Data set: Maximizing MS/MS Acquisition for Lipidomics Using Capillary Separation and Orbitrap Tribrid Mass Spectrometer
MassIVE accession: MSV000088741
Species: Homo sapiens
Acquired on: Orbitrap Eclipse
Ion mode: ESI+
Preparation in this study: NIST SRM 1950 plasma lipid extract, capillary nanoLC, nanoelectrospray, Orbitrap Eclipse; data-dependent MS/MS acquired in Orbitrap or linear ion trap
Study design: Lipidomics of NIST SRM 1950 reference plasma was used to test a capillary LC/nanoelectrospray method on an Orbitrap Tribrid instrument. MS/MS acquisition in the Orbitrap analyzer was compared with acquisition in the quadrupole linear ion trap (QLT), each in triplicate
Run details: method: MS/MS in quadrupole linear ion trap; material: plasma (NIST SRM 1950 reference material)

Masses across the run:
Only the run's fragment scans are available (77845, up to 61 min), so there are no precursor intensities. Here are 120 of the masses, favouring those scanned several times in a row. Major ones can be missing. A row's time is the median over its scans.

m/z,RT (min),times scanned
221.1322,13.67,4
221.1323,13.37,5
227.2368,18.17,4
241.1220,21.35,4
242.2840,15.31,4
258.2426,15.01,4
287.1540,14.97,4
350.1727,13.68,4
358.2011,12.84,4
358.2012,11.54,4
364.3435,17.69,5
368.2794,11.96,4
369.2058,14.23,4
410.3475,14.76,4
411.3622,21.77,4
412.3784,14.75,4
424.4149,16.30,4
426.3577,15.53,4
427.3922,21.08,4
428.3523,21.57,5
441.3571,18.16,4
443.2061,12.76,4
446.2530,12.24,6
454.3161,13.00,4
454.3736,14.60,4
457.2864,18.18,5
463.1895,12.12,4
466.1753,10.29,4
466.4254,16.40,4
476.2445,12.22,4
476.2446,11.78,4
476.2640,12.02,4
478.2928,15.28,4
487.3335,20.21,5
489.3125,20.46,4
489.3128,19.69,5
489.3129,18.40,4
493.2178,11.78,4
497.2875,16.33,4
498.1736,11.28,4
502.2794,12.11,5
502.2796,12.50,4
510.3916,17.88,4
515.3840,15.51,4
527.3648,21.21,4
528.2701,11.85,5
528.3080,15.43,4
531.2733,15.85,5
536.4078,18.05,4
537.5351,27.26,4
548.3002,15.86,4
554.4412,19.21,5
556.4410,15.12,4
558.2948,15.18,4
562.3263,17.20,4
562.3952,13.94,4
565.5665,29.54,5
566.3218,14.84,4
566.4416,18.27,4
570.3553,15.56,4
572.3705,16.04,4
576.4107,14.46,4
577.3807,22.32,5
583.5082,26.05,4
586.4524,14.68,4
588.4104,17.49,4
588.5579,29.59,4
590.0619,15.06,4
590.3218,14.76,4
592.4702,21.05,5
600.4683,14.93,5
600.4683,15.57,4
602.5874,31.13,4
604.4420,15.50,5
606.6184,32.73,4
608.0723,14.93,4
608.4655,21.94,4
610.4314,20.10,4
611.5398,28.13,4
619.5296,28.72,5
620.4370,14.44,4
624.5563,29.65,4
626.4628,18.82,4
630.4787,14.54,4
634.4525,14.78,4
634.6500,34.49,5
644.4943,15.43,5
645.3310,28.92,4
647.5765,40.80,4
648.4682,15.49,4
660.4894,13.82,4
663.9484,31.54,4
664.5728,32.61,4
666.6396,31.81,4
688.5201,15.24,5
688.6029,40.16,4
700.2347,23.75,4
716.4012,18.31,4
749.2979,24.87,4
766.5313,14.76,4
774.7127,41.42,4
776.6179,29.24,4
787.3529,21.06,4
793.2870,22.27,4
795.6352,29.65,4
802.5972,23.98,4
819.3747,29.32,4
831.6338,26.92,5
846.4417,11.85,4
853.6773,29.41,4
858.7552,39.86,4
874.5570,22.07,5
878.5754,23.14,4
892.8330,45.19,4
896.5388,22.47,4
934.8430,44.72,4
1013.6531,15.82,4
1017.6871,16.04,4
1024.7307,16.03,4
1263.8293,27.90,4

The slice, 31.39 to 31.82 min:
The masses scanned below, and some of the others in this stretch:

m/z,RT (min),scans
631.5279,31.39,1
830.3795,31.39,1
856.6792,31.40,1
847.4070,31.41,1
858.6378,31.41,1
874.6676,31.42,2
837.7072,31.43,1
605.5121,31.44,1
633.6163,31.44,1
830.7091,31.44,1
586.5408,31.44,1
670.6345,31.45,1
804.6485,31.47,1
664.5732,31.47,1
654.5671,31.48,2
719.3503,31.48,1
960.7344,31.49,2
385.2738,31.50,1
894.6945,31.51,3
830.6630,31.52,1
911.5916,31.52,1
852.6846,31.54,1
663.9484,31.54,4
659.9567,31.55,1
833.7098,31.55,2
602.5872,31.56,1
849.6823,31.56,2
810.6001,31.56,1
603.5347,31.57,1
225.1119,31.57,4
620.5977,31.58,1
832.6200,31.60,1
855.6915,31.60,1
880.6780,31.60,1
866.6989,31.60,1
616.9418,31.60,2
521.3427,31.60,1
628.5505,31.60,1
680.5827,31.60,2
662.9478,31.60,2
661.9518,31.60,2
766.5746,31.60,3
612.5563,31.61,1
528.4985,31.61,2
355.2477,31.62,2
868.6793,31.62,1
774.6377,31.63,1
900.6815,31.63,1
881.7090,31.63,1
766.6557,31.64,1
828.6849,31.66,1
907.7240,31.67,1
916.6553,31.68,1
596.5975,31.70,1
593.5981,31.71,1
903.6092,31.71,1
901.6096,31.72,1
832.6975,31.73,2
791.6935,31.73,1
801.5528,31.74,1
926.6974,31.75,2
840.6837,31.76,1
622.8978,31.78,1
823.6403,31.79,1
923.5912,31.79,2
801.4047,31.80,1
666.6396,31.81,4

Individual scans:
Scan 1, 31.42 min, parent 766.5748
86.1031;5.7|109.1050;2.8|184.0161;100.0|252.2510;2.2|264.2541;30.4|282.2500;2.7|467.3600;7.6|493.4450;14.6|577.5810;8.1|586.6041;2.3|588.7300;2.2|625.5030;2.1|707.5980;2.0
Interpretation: Tentatively the lipid PC 36:3 (C44H82NO8P, [M+H-H2O]+). A better scan would help confirm this.
Peak formulas, by exact mass:
184.0161 C7H7NO3P+

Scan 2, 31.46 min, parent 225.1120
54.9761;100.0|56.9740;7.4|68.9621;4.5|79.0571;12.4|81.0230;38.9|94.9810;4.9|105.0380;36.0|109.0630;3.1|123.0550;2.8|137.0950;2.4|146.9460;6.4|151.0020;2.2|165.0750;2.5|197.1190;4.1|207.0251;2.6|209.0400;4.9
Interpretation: Composition C12H17O4+; not identified further. A better scan would help confirm this.

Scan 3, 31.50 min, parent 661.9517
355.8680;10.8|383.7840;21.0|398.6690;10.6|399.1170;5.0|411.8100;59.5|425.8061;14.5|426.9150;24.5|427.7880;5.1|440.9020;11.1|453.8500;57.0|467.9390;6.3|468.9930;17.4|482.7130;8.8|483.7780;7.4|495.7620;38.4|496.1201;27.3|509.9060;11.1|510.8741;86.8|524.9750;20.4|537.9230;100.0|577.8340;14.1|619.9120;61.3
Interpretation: Reads as inorganic or metal-containing ion.

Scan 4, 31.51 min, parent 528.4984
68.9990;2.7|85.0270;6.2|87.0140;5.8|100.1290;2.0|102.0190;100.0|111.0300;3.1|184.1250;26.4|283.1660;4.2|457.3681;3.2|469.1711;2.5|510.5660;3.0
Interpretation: Best ion formula, uncertain: C32H66NO4+. Class: Fatty Acyls.
Peak formulas, by exact mass:
102.0190 C3H4NO3+

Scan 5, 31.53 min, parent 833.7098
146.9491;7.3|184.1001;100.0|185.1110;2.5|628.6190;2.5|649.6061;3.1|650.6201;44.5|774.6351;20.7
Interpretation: Tentatively the lipid SM 42:0;O3 (C47H97N2O7P, [M+H]+). A better scan would help confirm this.
Peak formulas, by exact mass:
650.6201 C45H80NO+
774.6351 C44H89NO7P+ (loss of C3H9N)

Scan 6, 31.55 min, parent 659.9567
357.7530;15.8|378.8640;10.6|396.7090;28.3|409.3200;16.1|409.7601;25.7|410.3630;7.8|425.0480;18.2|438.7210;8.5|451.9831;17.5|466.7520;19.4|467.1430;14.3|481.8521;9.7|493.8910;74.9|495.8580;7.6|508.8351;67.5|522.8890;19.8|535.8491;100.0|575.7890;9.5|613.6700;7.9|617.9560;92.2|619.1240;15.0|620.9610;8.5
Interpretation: Reads as inorganic or metal-containing ion.

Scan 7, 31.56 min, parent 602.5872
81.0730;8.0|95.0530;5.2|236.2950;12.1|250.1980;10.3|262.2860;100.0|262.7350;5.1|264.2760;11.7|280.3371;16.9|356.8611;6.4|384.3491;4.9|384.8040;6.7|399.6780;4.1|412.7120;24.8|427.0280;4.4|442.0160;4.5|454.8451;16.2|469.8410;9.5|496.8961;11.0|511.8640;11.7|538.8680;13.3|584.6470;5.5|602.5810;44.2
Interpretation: Best ion formula, uncertain: C40H76NO2+. A better scan would help confirm this. Some main peaks are unassigned, so the spectrum may be mixed.

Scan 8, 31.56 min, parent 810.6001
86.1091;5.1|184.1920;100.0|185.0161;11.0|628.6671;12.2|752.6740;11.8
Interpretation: Best ion formula, uncertain: C46H85NO8P+. Some main peaks are unassigned, so the spectrum may be mixed.

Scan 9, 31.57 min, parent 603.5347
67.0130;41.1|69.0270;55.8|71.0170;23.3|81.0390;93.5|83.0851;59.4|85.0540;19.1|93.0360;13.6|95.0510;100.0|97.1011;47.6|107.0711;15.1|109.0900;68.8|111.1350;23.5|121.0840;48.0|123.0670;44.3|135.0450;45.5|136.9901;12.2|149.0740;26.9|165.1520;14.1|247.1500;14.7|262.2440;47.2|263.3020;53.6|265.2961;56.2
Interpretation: Not annotated.

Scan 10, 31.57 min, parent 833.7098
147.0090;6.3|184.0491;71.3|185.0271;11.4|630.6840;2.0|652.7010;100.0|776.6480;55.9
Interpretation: Ion C47H98N2O7P+, likely [M+H]+ of C47H97N2O7P; structure open. A better scan would help confirm this.
Peak formulas, by exact mass:
776.6480 C44H91NO7P+ (loss of C3H7N)

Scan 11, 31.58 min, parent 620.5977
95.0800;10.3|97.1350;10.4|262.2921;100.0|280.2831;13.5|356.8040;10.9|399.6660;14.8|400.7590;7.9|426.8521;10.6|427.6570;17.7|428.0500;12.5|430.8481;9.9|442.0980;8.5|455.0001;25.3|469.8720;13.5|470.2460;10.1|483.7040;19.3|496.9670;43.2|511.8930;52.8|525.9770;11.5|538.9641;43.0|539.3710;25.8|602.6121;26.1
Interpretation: Reads as inorganic or metal-containing ion.

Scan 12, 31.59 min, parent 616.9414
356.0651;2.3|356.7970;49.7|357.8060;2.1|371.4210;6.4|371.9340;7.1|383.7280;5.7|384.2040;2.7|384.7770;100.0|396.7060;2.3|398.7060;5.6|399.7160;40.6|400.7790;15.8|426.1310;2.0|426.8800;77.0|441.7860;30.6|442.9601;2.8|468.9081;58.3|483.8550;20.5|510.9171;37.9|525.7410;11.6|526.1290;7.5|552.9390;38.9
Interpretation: Reads as inorganic or metal-containing ion.

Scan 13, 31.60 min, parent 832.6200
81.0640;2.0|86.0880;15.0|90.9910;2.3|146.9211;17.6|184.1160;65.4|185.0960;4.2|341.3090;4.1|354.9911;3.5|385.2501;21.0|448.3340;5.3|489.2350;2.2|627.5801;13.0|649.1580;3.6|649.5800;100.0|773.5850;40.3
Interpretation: Best ion formula, uncertain: C49H87NO7P+. A better scan would help confirm this.
Peak formulas, by exact mass:
185.0960 C13H13O+
627.5801 C39H80O3P+
773.5850 C47H82O6P+ (loss of C2H5NO)

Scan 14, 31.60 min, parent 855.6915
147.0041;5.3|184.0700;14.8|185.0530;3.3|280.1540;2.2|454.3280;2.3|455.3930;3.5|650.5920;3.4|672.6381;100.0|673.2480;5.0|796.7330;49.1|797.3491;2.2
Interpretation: Comes out with scan 5, and the two masses fit one molecule, C47H97N2O7P, as [M+H]+ there and [M+Na]+ here. Probably SM 42:0;O3, C47H97N2O7P, as [M+Na]+. This ion alone may not settle the call.

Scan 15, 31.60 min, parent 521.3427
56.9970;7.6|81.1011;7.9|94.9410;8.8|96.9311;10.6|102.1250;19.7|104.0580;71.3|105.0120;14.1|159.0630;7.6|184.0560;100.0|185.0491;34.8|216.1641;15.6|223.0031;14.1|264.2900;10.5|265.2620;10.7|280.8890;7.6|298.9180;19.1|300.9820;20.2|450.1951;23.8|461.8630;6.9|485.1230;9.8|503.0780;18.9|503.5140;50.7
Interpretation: Best ion formula, uncertain: C26H51NO7P+. The selected precursor is its M+1 isotope peak.

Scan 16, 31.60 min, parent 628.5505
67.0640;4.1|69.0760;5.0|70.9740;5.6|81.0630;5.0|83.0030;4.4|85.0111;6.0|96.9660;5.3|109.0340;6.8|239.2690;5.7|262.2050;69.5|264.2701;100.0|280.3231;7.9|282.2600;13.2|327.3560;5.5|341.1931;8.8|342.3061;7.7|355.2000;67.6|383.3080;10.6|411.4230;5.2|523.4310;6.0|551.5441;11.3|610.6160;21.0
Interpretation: Best ion formula, uncertain: C37H74NO6+.

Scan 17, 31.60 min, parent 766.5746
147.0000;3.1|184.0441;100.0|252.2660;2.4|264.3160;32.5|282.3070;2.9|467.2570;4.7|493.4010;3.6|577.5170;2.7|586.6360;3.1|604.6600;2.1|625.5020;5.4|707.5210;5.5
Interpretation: Best ion formula, uncertain: C44H81NO7P+.

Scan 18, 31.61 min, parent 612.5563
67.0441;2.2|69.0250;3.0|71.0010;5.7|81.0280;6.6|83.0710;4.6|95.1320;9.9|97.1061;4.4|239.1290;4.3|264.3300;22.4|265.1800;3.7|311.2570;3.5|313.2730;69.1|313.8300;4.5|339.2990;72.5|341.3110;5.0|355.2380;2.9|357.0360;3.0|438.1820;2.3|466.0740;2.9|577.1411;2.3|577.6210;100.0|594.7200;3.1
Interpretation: Best ion formula, uncertain: C37H74NO5+.

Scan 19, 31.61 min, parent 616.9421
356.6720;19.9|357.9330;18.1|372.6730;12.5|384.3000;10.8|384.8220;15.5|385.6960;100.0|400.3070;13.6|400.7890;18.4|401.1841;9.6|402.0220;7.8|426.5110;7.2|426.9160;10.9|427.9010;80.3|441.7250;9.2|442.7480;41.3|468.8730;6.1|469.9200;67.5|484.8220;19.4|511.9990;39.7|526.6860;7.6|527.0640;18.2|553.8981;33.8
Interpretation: Reads as inorganic or metal-containing ion.

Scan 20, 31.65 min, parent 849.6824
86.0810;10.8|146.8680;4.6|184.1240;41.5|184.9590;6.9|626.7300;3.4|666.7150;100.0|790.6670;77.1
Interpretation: Lipid SM 43:2;O2 (C48H95N2O6P, [M+Na]+); chains and positions are not fixed. A better scan would help confirm this.

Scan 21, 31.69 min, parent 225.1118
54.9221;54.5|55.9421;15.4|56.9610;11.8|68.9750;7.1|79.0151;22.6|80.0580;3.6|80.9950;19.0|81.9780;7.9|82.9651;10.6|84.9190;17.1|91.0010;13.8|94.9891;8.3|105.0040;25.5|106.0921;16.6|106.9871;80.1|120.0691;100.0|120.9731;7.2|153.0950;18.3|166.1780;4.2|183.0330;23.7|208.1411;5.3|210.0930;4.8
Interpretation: Composition C12H17O4+; not identified further. A better scan would help confirm this. Some main peaks are unassigned, so the spectrum may be mixed.

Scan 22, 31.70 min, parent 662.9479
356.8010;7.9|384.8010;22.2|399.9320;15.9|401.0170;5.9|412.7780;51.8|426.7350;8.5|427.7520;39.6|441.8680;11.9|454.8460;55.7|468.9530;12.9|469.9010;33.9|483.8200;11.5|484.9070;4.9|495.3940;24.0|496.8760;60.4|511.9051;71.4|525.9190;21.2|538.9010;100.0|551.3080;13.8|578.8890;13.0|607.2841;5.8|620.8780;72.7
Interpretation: Reads as inorganic or metal-containing ion.

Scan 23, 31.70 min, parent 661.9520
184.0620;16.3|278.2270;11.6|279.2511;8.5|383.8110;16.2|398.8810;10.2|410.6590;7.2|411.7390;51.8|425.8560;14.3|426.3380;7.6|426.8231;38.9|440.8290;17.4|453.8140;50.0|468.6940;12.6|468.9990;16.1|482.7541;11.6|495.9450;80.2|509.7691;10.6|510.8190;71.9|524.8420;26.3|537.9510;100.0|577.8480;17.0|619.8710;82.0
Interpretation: Reads as inorganic or metal-containing ion.

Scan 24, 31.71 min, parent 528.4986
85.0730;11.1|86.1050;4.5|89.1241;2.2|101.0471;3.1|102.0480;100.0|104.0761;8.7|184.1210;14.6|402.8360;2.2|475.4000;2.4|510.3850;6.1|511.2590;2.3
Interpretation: Best ion formula, uncertain: C32H66NO4+. A better scan would help confirm this. Some main peaks are unassigned, so the spectrum may be mixed.

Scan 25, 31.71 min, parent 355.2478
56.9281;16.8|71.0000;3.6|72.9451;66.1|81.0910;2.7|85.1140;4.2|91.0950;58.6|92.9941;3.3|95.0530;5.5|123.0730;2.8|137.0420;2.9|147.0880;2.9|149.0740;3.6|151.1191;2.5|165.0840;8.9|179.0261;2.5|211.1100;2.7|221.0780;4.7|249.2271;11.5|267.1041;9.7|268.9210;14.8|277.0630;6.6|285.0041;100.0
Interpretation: Reads as siloxane background ion. A better scan would help confirm this.

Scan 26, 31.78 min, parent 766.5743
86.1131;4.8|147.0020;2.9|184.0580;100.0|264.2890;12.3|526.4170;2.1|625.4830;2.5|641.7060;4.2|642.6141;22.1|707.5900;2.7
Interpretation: Best ion formula, uncertain: C44H81NO7P+.

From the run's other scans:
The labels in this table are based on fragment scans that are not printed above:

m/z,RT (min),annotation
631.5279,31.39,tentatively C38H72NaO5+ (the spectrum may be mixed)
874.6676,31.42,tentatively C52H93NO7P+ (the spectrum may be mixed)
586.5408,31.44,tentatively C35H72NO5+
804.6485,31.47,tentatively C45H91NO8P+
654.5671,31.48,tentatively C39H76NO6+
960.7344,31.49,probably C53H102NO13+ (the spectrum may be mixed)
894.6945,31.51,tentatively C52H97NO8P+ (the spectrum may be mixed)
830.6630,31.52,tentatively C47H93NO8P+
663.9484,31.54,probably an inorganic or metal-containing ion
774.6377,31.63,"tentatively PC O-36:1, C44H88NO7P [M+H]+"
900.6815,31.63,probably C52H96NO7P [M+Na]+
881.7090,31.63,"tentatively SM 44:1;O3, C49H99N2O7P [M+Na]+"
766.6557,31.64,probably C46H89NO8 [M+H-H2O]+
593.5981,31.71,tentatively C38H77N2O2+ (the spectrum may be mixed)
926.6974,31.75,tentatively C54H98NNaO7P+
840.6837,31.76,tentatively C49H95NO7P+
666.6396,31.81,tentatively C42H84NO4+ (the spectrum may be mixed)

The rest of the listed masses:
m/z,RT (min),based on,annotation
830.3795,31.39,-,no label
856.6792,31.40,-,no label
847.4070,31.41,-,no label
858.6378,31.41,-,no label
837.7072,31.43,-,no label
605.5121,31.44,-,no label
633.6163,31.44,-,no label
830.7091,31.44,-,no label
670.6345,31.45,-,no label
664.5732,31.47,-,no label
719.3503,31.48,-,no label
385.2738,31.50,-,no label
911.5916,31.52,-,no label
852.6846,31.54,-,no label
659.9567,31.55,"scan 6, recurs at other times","probably an inorganic or metal-containing ion (perhaps background, or a peak's tail)"
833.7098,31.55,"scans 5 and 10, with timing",probably [M+H]+ of the molecule that gives 855.6915 (likely SM 42:0;O3)
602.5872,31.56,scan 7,tentatively C40H76NO2+ (the spectrum may be mixed)
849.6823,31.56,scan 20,"likely SM 43:2;O2, C48H95N2O6P [M+Na]+"
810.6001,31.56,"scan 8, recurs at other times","tentatively C46H85NO8P+ (the spectrum may be mixed) (perhaps background, or a peak's tail)"
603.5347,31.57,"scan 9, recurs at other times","no label (perhaps background, or a peak's tail)"
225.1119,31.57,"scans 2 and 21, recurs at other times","probably C12H17O4+ (perhaps background, or a peak's tail)"
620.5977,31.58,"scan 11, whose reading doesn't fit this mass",no label
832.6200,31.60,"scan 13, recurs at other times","tentatively C49H87NO7P+ (perhaps background, or a peak's tail)"
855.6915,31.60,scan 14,"likely SM 42:0;O3, C47H97N2O7P [M+Na]+"
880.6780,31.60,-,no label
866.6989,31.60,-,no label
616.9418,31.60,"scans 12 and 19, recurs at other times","probably an inorganic or metal-containing ion (perhaps background, or a peak's tail)"
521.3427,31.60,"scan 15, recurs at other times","perhaps an isotope peak of C26H51NO7P+ (perhaps background, or a peak's tail)"
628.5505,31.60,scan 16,tentatively C37H74NO6+
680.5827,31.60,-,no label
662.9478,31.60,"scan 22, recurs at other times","probably an inorganic or metal-containing ion (perhaps background, or a peak's tail)"
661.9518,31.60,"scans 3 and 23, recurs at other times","probably an inorganic or metal-containing ion (perhaps background, or a peak's tail)"
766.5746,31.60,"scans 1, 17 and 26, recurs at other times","tentatively PC 36:3, C44H82NO8P [M+H-H2O]+ (perhaps background, or a peak's tail)"
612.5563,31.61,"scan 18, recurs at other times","tentatively C37H74NO5+ (perhaps background, or a peak's tail)"
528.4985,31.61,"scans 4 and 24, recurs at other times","tentatively C32H66NO4+ (perhaps background, or a peak's tail)"
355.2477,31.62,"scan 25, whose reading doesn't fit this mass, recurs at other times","no label (perhaps background, or a peak's tail)"
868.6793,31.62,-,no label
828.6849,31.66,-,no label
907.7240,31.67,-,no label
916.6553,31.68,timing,probably [M+K]+ of the molecule that gives 900.6815 (C52H96NO7P)
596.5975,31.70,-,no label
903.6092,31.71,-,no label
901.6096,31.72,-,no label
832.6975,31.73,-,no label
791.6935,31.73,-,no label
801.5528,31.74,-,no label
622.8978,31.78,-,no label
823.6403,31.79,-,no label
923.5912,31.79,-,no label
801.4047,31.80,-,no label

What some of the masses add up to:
- At 31.60 min, 2 masses probably come from one molecule, likely SM 42:0;O3 (C47H97N2O7P): 855.6915 [M+Na]+ and 833.7098 [M+H]+.
- At 31.63 min, 2 masses probably come from one molecule, C52H96NO7P: 900.6815 [M+Na]+ and 916.6553 [M+K]+.